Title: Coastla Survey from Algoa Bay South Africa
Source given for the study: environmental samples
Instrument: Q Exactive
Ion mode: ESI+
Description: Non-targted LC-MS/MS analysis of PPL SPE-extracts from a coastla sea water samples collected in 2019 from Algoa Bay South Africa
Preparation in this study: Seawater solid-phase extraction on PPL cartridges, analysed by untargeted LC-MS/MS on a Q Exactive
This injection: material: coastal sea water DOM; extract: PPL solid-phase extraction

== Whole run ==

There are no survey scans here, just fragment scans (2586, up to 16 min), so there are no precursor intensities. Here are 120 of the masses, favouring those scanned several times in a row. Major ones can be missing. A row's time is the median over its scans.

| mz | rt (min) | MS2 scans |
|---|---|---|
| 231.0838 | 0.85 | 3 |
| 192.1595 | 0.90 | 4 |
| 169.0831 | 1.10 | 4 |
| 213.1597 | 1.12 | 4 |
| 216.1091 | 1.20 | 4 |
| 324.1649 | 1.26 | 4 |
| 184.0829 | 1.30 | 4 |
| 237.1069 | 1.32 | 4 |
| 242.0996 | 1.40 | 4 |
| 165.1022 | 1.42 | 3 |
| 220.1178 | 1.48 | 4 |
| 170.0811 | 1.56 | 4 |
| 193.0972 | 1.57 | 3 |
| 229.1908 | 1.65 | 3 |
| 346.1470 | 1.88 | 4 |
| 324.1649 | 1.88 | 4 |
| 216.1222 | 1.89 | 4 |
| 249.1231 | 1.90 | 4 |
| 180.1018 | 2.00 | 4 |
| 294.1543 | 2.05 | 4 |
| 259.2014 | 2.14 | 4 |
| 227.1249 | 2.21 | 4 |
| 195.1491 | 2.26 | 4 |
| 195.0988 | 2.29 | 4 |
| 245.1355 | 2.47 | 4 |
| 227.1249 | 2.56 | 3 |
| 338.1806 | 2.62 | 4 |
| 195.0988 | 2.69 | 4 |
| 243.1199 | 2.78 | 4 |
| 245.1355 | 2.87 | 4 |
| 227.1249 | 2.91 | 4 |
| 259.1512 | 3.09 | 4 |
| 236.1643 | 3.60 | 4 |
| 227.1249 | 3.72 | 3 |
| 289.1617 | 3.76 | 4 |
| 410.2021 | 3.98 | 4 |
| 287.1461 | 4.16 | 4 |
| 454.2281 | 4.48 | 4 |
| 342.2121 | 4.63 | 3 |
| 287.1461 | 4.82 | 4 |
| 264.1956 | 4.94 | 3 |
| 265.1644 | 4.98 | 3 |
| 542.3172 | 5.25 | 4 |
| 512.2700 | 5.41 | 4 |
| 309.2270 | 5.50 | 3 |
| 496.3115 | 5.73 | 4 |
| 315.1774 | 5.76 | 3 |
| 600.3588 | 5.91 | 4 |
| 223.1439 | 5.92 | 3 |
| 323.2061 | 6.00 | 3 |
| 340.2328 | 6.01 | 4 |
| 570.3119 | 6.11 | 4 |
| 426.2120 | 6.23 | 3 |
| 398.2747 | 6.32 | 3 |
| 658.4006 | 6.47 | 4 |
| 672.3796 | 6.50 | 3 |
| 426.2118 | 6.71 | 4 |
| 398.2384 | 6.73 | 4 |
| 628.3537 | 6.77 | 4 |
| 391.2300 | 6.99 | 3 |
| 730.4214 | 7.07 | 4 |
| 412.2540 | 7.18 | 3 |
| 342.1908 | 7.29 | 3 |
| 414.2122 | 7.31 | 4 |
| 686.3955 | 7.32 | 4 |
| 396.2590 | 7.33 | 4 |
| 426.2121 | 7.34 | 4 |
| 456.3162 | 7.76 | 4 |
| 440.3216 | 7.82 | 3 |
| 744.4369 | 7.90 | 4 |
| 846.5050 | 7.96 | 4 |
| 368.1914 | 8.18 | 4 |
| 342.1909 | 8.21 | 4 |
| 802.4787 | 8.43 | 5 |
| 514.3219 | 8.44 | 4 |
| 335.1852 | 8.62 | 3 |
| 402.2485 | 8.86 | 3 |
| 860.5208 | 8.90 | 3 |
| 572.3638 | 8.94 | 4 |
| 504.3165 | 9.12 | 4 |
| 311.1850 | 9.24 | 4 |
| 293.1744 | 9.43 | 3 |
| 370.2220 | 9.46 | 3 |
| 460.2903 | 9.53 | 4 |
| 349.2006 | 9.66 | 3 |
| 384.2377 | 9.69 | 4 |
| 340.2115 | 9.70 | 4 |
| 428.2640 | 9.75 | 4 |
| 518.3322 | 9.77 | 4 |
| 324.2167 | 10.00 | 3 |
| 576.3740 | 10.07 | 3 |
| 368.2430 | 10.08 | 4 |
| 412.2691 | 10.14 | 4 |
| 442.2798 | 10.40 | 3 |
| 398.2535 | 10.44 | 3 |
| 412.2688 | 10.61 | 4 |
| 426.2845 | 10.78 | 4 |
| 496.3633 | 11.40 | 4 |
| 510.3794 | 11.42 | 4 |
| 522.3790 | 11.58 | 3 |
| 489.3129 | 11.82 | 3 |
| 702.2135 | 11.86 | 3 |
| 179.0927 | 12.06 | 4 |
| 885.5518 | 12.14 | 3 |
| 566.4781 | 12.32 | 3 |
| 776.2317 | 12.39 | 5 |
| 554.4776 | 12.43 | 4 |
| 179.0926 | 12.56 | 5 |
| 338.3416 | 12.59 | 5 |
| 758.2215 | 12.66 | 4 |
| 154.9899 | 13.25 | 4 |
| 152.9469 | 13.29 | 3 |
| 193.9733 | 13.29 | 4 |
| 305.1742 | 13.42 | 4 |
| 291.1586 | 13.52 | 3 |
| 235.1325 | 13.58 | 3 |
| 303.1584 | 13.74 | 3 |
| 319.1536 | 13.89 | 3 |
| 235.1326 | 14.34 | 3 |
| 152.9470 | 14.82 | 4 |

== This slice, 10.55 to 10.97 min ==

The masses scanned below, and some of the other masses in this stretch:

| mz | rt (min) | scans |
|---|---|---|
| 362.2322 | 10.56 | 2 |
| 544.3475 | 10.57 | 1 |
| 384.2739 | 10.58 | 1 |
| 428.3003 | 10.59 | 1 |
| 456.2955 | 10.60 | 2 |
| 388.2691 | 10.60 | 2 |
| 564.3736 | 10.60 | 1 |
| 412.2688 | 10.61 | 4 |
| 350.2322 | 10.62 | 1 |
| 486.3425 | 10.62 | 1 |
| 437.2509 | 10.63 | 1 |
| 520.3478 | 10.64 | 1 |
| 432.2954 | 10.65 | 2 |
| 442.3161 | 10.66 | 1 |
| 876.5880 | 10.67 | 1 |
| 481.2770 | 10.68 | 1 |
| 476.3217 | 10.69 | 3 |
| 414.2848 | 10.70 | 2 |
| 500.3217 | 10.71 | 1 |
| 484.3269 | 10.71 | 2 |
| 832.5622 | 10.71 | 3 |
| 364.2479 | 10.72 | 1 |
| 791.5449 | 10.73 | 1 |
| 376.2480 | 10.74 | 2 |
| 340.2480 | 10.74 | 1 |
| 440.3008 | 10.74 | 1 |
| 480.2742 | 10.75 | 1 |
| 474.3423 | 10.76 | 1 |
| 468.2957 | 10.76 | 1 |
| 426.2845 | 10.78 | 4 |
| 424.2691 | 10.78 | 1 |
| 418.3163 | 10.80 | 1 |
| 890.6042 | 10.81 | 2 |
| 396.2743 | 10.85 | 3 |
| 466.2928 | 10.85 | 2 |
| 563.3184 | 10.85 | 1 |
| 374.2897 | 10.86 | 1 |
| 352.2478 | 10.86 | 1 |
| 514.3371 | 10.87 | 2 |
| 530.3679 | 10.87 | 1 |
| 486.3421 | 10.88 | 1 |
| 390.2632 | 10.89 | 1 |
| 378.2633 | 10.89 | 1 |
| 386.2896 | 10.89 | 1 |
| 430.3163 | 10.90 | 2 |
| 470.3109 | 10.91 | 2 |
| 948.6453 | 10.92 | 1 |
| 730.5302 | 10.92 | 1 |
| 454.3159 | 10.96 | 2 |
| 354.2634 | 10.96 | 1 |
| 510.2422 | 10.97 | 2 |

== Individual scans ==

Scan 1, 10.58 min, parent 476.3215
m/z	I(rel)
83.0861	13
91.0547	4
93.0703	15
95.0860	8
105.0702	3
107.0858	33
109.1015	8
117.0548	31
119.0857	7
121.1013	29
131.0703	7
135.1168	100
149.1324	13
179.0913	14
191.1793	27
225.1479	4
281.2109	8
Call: Likely formula C24H42O8 ([M+NH4]+, ion C24H46NO8+). Estimated probability 0.97.
Annotated peaks:
  m/z 83.0861 C6H11+
  m/z 93.0703 C7H9+
  m/z 95.0860 C7H11+
  m/z 107.0858 C8H11+
  m/z 109.1015 C8H13+
  m/z 117.0548 C5H9O3+
  m/z 119.0857 C9H11+
  m/z 121.1013 C9H13+
  m/z 131.0703 C6H11O3+
  m/z 135.1168 C10H15+
  m/z 149.1324 C11H17+
  m/z 179.0913 C7H15O5+
  m/z 191.1793 C14H23+
  m/z 281.2109 C17H29O3+

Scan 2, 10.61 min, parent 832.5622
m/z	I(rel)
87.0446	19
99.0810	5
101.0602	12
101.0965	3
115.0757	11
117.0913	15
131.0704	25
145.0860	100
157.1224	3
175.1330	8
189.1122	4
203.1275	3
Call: Ion formula probably C40H82NO16+. Estimated probability 0.55.
Annotated peaks:
  m/z 87.0446 C4H7O2+
  m/z 99.0810 C6H11O+
  m/z 101.0602 C5H9O2+
  m/z 115.0757 C6H11O2+
  m/z 117.0913 C6H13O2+
  m/z 131.0704 C6H11O3+
  m/z 145.0860 C7H13O3+
  m/z 175.1330 C9H19O3+
  m/z 189.1122 C9H17O4+

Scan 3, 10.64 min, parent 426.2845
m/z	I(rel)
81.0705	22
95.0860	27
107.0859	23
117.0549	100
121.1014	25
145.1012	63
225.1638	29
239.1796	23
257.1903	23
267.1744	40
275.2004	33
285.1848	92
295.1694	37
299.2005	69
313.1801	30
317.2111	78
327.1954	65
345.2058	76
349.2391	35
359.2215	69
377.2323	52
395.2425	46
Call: Likely formula C23H36O6 ([M+NH4]+, ion C23H40NO6+). Estimated probability 0.82.
Annotated peaks:
  m/z 81.0705 C6H9+
  m/z 95.0860 C7H11+
  m/z 107.0859 C8H11+
  m/z 117.0549 C5H9O3+
  m/z 121.1014 C9H13+
  m/z 145.1012 C11H13+
  m/z 225.1638 C17H21+
  m/z 275.2004 C18H27O2+
  m/z 295.1694 C20H23O2+
  m/z 299.2005 C20H27O2+
  m/z 313.1801 C20H25O3+
  m/z 317.2111 C20H29O3+
  m/z 327.1954 C21H27O3+
  m/z 345.2058 C21H29O4+
  m/z 359.2215 C22H31O4+
  m/z 377.2323 C22H33O5+
  m/z 395.2425 C22H35O6+ (loss of CH5N)

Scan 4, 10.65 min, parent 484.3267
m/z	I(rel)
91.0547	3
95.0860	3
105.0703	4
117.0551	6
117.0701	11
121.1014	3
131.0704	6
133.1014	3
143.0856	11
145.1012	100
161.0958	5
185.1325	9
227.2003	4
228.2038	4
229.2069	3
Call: Likely formula C26H42O7 ([M+NH4]+, ion C26H46NO7+). A better scan would help confirm this. Estimated probability 0.87.
Annotated peaks:
  m/z 117.0551 C5H9O3+
  m/z 117.0701 C9H9+
  m/z 131.0704 C6H11O3+
  m/z 143.0856 C11H11+
  m/z 145.1012 C11H13+
  m/z 161.0958 C11H13O+
  m/z 185.1325 C14H17+

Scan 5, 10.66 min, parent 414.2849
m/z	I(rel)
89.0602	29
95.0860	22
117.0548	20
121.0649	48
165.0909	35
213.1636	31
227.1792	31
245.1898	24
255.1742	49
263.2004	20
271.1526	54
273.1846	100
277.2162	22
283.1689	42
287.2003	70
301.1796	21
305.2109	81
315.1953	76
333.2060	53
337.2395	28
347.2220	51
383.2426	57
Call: Likely formula C22H36O6 ([M+NH4]+, ion C22H40NO6+). Estimated probability 0.72.
Annotated peaks:
  m/z 95.0860 C7H11+
  m/z 117.0548 C5H9O3+
  m/z 121.0649 C8H9O+
  m/z 165.0909 C10H13O2+
  m/z 213.1636 C16H21+
  m/z 227.1792 C17H23+
  m/z 263.2004 C17H27O2+
  m/z 277.2162 C18H29O2+
  m/z 283.1689 C19H23O2+
  m/z 287.2003 C19H27O2+
  m/z 301.1796 C19H25O3+
  m/z 305.2109 C19H29O3+
  m/z 315.1953 C20H27O3+
  m/z 333.2060 C20H29O4+
  m/z 347.2220 C21H31O4+
  m/z 383.2426 C21H35O6+ (loss of CH5N)

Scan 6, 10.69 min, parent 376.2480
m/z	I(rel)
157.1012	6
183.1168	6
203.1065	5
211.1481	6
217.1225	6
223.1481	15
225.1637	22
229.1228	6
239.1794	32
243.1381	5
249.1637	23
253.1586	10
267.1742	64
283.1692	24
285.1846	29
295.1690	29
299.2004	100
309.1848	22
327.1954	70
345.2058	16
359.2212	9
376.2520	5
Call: Ion formula C22H34NO4+; adduct and structure open. Estimated probability 0.99.
Annotated peaks:
  m/z 157.1012 C12H13+
  m/z 183.1168 C14H15+
  m/z 203.1065 C13H15O2+
  m/z 211.1481 C16H19+
  m/z 217.1225 C14H17O2+
  m/z 225.1637 C17H21+
  m/z 229.1228 C15H17O2+
  m/z 239.1794 C18H23+
  m/z 243.1381 C16H19O2+
  m/z 249.1637 C19H21+
  m/z 267.1742 C19H23O+
  m/z 283.1692 C19H23O2+
  m/z 285.1846 C19H25O2+ (loss of C3H9NO2)
  m/z 295.1690 C20H23O2+
  m/z 299.2004 C20H27O2+ (loss of C2H7NO2)
  m/z 309.1848 C21H25O2+
  m/z 327.1954 C21H27O3+
  m/z 345.2058 C21H29O4+ (loss of CH5N)
  m/z 359.2212 C22H31O4+ (loss of NH3)
  m/z 376.2520 precursor

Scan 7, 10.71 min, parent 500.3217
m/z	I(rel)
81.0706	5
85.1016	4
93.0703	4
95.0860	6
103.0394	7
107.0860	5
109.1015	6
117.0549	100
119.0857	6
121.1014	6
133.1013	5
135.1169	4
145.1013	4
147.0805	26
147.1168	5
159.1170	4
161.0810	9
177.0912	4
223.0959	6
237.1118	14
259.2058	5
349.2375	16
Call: Likely formula C26H42O8 ([M+NH4]+, ion C26H46NO8+). Estimated probability 0.85.
Annotated peaks:
  m/z 81.0706 C6H9+
  m/z 93.0703 C7H9+
  m/z 95.0860 C7H11+
  m/z 103.0394 C4H7O3+
  m/z 107.0860 C8H11+
  m/z 109.1015 C8H13+
  m/z 117.0549 C5H9O3+
  m/z 119.0857 C9H11+
  m/z 121.1014 C9H13+
  m/z 133.1013 C10H13+
  m/z 135.1169 C10H15+
  m/z 147.0805 C10H11O+
  m/z 147.1168 C11H15+
  m/z 161.0810 C7H13O4+
  m/z 177.0912 C11H13O2+
  m/z 223.0959 C12H15O4+
  m/z 237.1118 C13H17O4+
  m/z 259.2058 C18H27O+
  m/z 349.2375 C21H33O4+

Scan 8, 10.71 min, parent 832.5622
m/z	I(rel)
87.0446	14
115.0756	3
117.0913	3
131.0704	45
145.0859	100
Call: Ion formula probably C40H82NO16+. Estimated probability 0.55.
Annotated peaks:
  m/z 87.0446 C4H7O2+
  m/z 131.0704 C6H11O3+
  m/z 145.0859 C7H13O3+

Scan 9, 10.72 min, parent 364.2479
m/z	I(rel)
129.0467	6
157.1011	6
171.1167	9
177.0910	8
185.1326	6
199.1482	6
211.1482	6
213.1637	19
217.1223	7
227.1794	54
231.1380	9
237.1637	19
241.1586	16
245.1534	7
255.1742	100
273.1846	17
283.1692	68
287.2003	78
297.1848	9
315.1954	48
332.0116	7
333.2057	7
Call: Ion formula C21H34NO4+; adduct and structure open. Estimated probability 0.99.
Annotated peaks:
  m/z 157.1011 C12H13+
  m/z 171.1167 C13H15+
  m/z 177.0910 C11H13O2+
  m/z 185.1326 C14H17+
  m/z 199.1482 C15H19+
  m/z 213.1637 C16H21+
  m/z 217.1223 C14H17O2+
  m/z 227.1794 C17H23+
  m/z 231.1380 C15H19O2+
  m/z 237.1637 C18H21+
  m/z 245.1534 C16H21O2+
  m/z 255.1742 C18H23O+
  m/z 273.1846 C18H25O2+ (loss of C3H9NO2)
  m/z 283.1692 C19H23O2+
  m/z 287.2003 C19H27O2+ (loss of C2H7NO2)
  m/z 297.1848 C20H25O2+
  m/z 315.1954 C20H27O3+
  m/z 333.2057 C20H29O4+ (loss of CH5N)

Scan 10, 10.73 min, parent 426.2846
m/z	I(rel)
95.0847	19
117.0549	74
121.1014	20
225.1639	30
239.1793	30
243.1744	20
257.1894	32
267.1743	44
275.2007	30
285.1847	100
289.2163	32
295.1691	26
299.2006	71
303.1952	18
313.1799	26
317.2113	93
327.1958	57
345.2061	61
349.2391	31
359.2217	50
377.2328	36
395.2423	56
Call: Likely formula C23H36O6 ([M+NH4]+, ion C23H40NO6+). Estimated probability 0.82.
Annotated peaks:
  m/z 95.0847 C7H11+
  m/z 117.0549 C5H9O3+
  m/z 121.1014 C9H13+
  m/z 225.1639 C17H21+
  m/z 275.2007 C18H27O2+
  m/z 289.2163 C19H29O2+
  m/z 295.1691 C20H23O2+
  m/z 299.2006 C20H27O2+
  m/z 313.1799 C20H25O3+
  m/z 317.2113 C20H29O3+
  m/z 327.1958 C21H27O3+
  m/z 345.2061 C21H29O4+
  m/z 359.2217 C22H31O4+
  m/z 377.2328 C22H33O5+
  m/z 395.2423 C22H35O6+ (loss of CH5N)

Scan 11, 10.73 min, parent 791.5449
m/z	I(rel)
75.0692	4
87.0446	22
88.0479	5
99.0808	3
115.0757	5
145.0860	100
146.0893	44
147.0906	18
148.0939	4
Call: Fragments with one fitting formula: 145.0860 C7H13O3+, 115.0757 C6H11O2+, 87.0446 C4H7O2+. Formula: undetermined. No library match.

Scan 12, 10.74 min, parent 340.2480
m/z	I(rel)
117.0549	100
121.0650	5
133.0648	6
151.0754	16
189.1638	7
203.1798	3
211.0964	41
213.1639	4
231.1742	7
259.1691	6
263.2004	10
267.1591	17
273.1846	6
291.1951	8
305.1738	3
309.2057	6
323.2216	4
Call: Ion formula C19H34NO4+; adduct and structure open. Estimated probability 1.00.
Annotated peaks:
  m/z 117.0549 C5H9O3+
  m/z 121.0650 C8H9O+
  m/z 133.0648 C9H9O+
  m/z 151.0754 C9H11O2+
  m/z 189.1638 C14H21+
  m/z 211.0964 C11H15O4+
  m/z 213.1639 C16H21+
  m/z 231.1742 C16H23O+
  m/z 259.1691 C17H23O2+
  m/z 263.2004 C17H27O2+ (loss of C2H7NO2)
  m/z 267.1591 C15H23O4+ (loss of C4H11N)
  m/z 273.1846 C18H25O2+
  m/z 291.1951 C18H27O3+
  m/z 309.2057 C18H29O4+ (loss of CH5N)

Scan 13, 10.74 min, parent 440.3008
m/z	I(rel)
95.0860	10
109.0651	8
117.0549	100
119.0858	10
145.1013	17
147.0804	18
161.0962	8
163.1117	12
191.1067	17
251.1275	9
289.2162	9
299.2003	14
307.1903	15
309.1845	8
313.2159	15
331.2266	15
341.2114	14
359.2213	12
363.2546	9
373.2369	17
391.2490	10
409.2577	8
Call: Likely formula C24H38O6 ([M+NH4]+, ion C24H42NO6+). Estimated probability 0.93.
Annotated peaks:
  m/z 95.0860 C7H11+
  m/z 109.0651 C7H9O+
  m/z 117.0549 C5H9O3+
  m/z 119.0858 C9H11+
  m/z 145.1013 C11H13+
  m/z 147.0804 C10H11O+
  m/z 161.0962 C11H13O+
  m/z 163.1117 C11H15O+
  m/z 191.1067 C12H15O2+
  m/z 251.1275 C14H19O4+
  m/z 289.2162 C19H29O2+
  m/z 307.1903 C18H27O4+
  m/z 309.1845 C21H25O2+
  m/z 313.2159 C21H29O2+
  m/z 331.2266 C21H31O3+
  m/z 341.2114 C22H29O3+
  m/z 359.2213 C22H31O4+
  m/z 373.2369 C23H33O4+
  m/z 391.2490 C23H35O5+

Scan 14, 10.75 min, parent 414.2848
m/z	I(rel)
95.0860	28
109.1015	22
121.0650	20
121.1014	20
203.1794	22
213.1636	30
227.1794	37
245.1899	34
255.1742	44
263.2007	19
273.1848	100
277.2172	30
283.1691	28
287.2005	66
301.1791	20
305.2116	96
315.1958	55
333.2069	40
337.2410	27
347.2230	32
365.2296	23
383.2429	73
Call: Likely formula C22H36O6 ([M+NH4]+, ion C22H40NO6+). Estimated probability 0.72.
Annotated peaks:
  m/z 95.0860 C7H11+
  m/z 109.1015 C8H13+
  m/z 121.0650 C8H9O+
  m/z 121.1014 C9H13+
  m/z 203.1794 C15H23+
  m/z 213.1636 C16H21+
  m/z 227.1794 C17H23+
  m/z 263.2007 C17H27O2+
  m/z 277.2172 C18H29O2+
  m/z 283.1691 C19H23O2+
  m/z 287.2005 C19H27O2+
  m/z 305.2116 C19H29O3+
  m/z 315.1958 C20H27O3+
  m/z 333.2069 C20H29O4+
  m/z 347.2230 C21H31O4+
  m/z 383.2429 C21H35O6+ (loss of CH5N)

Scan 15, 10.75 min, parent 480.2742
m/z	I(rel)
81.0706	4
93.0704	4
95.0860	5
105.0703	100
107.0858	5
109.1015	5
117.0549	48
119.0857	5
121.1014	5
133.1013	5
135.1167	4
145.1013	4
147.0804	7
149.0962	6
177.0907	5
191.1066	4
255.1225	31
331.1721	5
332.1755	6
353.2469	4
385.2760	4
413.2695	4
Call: Likely formula C29H34O5 ([M+NH4]+, ion C29H38NO5+). Estimated probability 0.84.
Annotated peaks:
  m/z 95.0860 C7H11+
  m/z 105.0703 C8H9+
  m/z 107.0858 C8H11+
  m/z 109.1015 C8H13+
  m/z 117.0549 C5H9O3+
  m/z 119.0857 C9H11+
  m/z 121.1014 C9H13+
  m/z 133.1013 C10H13+
  m/z 147.0804 C10H11O+
  m/z 149.0962 C10H13O+
  m/z 177.0907 C11H13O2+
  m/z 255.1225 C13H19O5+
  m/z 353.2469 C24H33O2+
  m/z 413.2695 C26H37O4+ (loss of C3HNO)

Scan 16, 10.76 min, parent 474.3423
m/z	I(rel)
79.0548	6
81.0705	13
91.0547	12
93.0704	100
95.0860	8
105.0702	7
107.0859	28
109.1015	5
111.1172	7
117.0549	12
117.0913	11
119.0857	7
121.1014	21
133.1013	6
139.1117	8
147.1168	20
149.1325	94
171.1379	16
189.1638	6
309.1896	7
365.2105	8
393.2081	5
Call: Ion formula probably C25H48NO7+. Estimated probability 0.65.
Annotated peaks:
  m/z 79.0548 C6H7+
  m/z 81.0705 C6H9+
  m/z 91.0547 C7H7+
  m/z 93.0704 C7H9+
  m/z 95.0860 C7H11+
  m/z 105.0702 C8H9+
  m/z 107.0859 C8H11+
  m/z 109.1015 C8H13+
  m/z 111.1172 C8H15+
  m/z 117.0549 C5H9O3+
  m/z 117.0913 C6H13O2+
  m/z 119.0857 C9H11+
  m/z 121.1014 C9H13+
  m/z 133.1013 C10H13+
  m/z 139.1117 C9H15O+
  m/z 147.1168 C11H15+
  m/z 149.1325 C11H17+
  m/z 171.1379 C10H19O2+
  m/z 189.1638 C14H21+

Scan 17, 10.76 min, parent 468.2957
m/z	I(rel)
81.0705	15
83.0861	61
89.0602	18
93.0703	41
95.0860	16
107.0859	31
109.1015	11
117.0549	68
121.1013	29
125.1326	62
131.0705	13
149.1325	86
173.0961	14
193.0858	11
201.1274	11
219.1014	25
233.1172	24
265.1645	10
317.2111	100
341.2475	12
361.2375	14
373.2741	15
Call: Likely formula C25H38O7 ([M+NH4]+, ion C25H42NO7+). Estimated probability 0.82.
Annotated peaks:
  m/z 81.0705 C6H9+
  m/z 83.0861 C6H11+
  m/z 93.0703 C7H9+
  m/z 95.0860 C7H11+
  m/z 107.0859 C8H11+
  m/z 109.1015 C8H13+
  m/z 117.0549 C5H9O3+
  m/z 121.1013 C9H13+
  m/z 125.1326 C9H17+
  m/z 131.0705 C6H11O3+
  m/z 149.1325 C11H17+
  m/z 173.0961 C12H13O+
  m/z 193.0858 C11H13O3+
  m/z 201.1274 C14H17O+
  m/z 219.1014 C13H15O3+
  m/z 233.1172 C14H17O3+
  m/z 265.1645 C12H25O6+
  m/z 317.2111 C20H29O3+
  m/z 341.2475 C23H33O2+
  m/z 361.2375 C22H33O4+
  m/z 373.2741 C24H37O3+ (loss of CH5NO4)

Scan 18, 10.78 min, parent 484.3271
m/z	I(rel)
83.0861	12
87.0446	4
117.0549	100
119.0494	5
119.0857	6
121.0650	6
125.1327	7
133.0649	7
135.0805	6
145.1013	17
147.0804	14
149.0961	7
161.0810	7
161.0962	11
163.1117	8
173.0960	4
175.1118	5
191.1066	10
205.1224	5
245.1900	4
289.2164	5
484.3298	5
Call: Likely formula C26H42O7 ([M+NH4]+, ion C26H46NO7+). Estimated probability 0.72.
Annotated peaks:
  m/z 83.0861 C6H11+
  m/z 87.0446 C4H7O2+
  m/z 117.0549 C5H9O3+
  m/z 119.0494 C8H7O+
  m/z 119.0857 C9H11+
  m/z 121.0650 C8H9O+
  m/z 125.1327 C9H17+
  m/z 133.0649 C9H9O+
  m/z 135.0805 C9H11O+
  m/z 145.1013 C11H13+
  m/z 147.0804 C10H11O+
  m/z 149.0961 C10H13O+
  m/z 161.0810 C7H13O4+
  m/z 161.0962 C11H13O+
  m/z 163.1117 C11H15O+
  m/z 173.0960 C12H13O+
  m/z 175.1118 C12H15O+
  m/z 191.1066 C12H15O2+
  m/z 205.1224 C13H17O2+
  m/z 245.1900 C17H25O+
  m/z 289.2164 C19H29O2+
  m/z 484.3298 precursor

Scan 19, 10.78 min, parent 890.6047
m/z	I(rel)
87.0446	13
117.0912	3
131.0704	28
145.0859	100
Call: Ion formula probably C43H88NO17+. Estimated probability 0.58.
Annotated peaks:
  m/z 87.0446 C4H7O2+
  m/z 131.0704 C6H11O3+
  m/z 145.0859 C7H13O3+

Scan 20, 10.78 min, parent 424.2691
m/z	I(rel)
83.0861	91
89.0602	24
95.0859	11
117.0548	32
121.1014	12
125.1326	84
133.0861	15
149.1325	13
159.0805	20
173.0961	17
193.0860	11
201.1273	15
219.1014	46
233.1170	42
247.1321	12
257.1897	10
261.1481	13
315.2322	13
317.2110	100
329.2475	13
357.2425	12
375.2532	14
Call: Ion formula C23H38NO6+; adduct and structure open. Estimated probability 0.99.
Annotated peaks:
  m/z 83.0861 C6H11+
  m/z 95.0859 C7H11+
  m/z 117.0548 C5H9O3+
  m/z 121.1014 C9H13+
  m/z 125.1326 C9H17+
  m/z 149.1325 C11H17+
  m/z 159.0805 C11H11O+
  m/z 173.0961 C12H13O+
  m/z 193.0860 C11H13O3+
  m/z 201.1273 C14H17O+
  m/z 219.1014 C13H15O3+
  m/z 233.1170 C14H17O3+
  m/z 257.1897 C18H25O+
  m/z 261.1481 C16H21O3+
  m/z 315.2322 C21H31O2+
  m/z 317.2110 C20H29O3+
  m/z 329.2475 C22H33O2+ (loss of CH5NO4)

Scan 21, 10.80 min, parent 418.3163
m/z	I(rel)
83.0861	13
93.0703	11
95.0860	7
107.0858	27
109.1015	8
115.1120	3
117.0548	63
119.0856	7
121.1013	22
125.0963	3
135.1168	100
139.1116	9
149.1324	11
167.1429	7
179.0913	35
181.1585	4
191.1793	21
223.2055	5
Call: Likely formula C22H40O6 ([M+NH4]+, ion C22H44NO6+). Estimated probability 0.97.
Annotated peaks:
  m/z 83.0861 C6H11+
  m/z 93.0703 C7H9+
  m/z 95.0860 C7H11+
  m/z 107.0858 C8H11+
  m/z 109.1015 C8H13+
  m/z 117.0548 C5H9O3+
  m/z 119.0856 C9H11+
  m/z 121.1013 C9H13+
  m/z 135.1168 C10H15+
  m/z 139.1116 C9H15O+
  m/z 149.1324 C11H17+
  m/z 167.1429 C11H19O+
  m/z 179.0913 C7H15O5+
  m/z 191.1793 C14H23+
  m/z 223.2055 C15H27O+

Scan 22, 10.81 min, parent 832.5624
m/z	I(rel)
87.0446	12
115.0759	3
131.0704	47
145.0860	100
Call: Ion formula probably C40H82NO16+. Estimated probability 0.55.
Annotated peaks:
  m/z 87.0446 C4H7O2+
  m/z 131.0704 C6H11O3+
  m/z 145.0860 C7H13O3+

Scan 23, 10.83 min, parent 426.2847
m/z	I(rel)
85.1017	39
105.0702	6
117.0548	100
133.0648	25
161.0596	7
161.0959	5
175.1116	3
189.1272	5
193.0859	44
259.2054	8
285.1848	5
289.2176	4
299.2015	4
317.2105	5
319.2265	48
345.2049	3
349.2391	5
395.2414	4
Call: Likely formula C23H36O6 ([M+NH4]+, ion C23H40NO6+). Estimated probability 0.89.
Annotated peaks:
  m/z 85.1017 C6H13+
  m/z 105.0702 C8H9+
  m/z 117.0548 C5H9O3+
  m/z 133.0648 C9H9O+
  m/z 161.0596 C10H9O2+
  m/z 161.0959 C11H13O+
  m/z 189.1272 C13H17O+
  m/z 193.0859 C11H13O3+
  m/z 259.2054 C18H27O+
  m/z 319.2265 C20H31O3+

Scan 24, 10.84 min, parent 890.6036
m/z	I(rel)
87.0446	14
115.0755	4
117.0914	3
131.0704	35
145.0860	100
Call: Ion formula probably C43H88NO17+. Estimated probability 0.58.
Annotated peaks:
  m/z 87.0446 C4H7O2+
  m/z 115.0755 C6H11O2+
  m/z 131.0704 C6H11O3+
  m/z 145.0860 C7H13O3+

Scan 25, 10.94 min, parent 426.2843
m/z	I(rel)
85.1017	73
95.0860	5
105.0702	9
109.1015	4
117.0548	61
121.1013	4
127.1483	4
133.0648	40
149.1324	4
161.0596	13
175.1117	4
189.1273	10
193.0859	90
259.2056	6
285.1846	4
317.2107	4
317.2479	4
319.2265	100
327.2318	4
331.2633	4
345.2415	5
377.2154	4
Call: Likely formula C23H36O6 ([M+NH4]+, ion C23H40NO6+). Estimated probability 0.92.
Annotated peaks:
  m/z 85.1017 C6H13+
  m/z 95.0860 C7H11+
  m/z 105.0702 C8H9+
  m/z 117.0548 C5H9O3+
  m/z 133.0648 C9H9O+
  m/z 161.0596 C10H9O2+
  m/z 175.1117 C12H15O+
  m/z 189.1273 C13H17O+
  m/z 193.0859 C11H13O3+
  m/z 259.2056 C18H27O+
  m/z 319.2265 C20H31O3+
  m/z 327.2318 C22H31O2+
  m/z 331.2633 C22H35O2+ (loss of CH5NO4)

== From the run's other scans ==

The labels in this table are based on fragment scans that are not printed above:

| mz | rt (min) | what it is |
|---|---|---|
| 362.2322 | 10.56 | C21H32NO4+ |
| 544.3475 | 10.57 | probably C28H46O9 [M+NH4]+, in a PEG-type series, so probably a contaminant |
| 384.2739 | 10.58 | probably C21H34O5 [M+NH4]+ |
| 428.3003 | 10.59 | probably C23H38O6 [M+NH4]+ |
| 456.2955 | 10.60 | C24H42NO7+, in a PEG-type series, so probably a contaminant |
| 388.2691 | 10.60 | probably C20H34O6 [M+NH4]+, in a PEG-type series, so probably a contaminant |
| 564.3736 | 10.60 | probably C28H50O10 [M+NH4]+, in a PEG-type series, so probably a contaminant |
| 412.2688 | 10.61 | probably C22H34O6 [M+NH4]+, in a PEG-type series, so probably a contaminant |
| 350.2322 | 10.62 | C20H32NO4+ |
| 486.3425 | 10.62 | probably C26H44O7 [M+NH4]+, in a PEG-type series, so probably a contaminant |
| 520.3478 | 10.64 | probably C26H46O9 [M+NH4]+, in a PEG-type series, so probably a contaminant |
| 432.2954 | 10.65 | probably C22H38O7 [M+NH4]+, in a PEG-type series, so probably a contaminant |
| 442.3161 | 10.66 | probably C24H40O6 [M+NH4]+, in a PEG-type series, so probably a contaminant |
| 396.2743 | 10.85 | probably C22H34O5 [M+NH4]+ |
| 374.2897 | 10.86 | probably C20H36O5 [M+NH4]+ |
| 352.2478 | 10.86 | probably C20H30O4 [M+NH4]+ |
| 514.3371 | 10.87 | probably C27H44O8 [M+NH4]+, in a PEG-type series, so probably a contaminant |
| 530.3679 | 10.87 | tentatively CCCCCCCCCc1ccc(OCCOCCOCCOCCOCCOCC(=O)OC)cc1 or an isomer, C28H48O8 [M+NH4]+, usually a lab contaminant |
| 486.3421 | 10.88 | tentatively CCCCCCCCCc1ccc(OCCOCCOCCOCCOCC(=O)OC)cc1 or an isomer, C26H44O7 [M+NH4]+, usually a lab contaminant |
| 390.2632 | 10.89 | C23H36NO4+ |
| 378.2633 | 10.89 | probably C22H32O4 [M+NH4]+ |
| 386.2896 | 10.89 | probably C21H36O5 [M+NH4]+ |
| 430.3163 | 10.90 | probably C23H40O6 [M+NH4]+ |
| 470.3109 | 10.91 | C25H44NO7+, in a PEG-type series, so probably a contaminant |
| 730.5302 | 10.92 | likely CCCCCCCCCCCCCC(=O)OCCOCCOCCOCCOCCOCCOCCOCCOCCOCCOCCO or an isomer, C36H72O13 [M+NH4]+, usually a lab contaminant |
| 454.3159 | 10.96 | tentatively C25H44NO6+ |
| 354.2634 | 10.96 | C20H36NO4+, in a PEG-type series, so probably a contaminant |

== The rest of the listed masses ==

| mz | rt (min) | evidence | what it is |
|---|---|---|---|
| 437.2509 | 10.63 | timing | probably [M+Na]+ of the molecule that gives 432.2954 (C22H38O7), in a PEG-type series, so probably a contaminant |
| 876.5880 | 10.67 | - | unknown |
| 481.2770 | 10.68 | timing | probably [M+Na]+ of the molecule that gives 476.3217 (C24H42O8), in a PEG-type series, so probably a contaminant |
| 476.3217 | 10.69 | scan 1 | probably C24H42O8 [M+NH4]+, in a PEG-type series, so probably a contaminant |
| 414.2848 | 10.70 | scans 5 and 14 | probably C22H36O6 [M+NH4]+ |
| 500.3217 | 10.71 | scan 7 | probably C26H42O8 [M+NH4]+, in a PEG-type series, so probably a contaminant |
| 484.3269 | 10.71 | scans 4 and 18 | probably C26H42O7 [M+NH4]+ |
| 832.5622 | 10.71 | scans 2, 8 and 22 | tentatively C40H82NO16+ |
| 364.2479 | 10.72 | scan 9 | C21H34NO4+ |
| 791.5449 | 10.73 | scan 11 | unknown |
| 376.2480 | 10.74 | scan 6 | C22H34NO4+ |
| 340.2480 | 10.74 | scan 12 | C19H34NO4+ |
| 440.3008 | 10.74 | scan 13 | probably C24H38O6 [M+NH4]+ |
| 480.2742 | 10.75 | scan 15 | probably C29H34O5 [M+NH4]+ |
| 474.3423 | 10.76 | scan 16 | tentatively C25H48NO7+ |
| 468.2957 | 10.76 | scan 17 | probably C25H38O7 [M+NH4]+ |
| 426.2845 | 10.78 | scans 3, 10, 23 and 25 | probably C23H36O6 [M+NH4]+, in a PEG-type series, so probably a contaminant |
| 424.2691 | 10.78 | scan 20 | C23H38NO6+ |
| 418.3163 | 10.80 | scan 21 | probably C22H40O6 [M+NH4]+ |
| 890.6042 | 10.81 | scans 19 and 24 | tentatively C43H88NO17+ |
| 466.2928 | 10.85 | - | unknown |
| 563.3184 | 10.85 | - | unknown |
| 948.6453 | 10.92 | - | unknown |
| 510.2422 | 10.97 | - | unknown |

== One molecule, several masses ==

- At 10.65 min, 2 masses probably come from one molecule, C22H38O7, in a PEG-type series, so probably a contaminant: 432.2954 [M+NH4]+ and 437.2509 [M+Na]+.
- At 10.69 min, 2 masses probably come from one molecule, C24H42O8, in a PEG-type series, so probably a contaminant: 476.3217 [M+NH4]+ and 481.2770 [M+Na]+.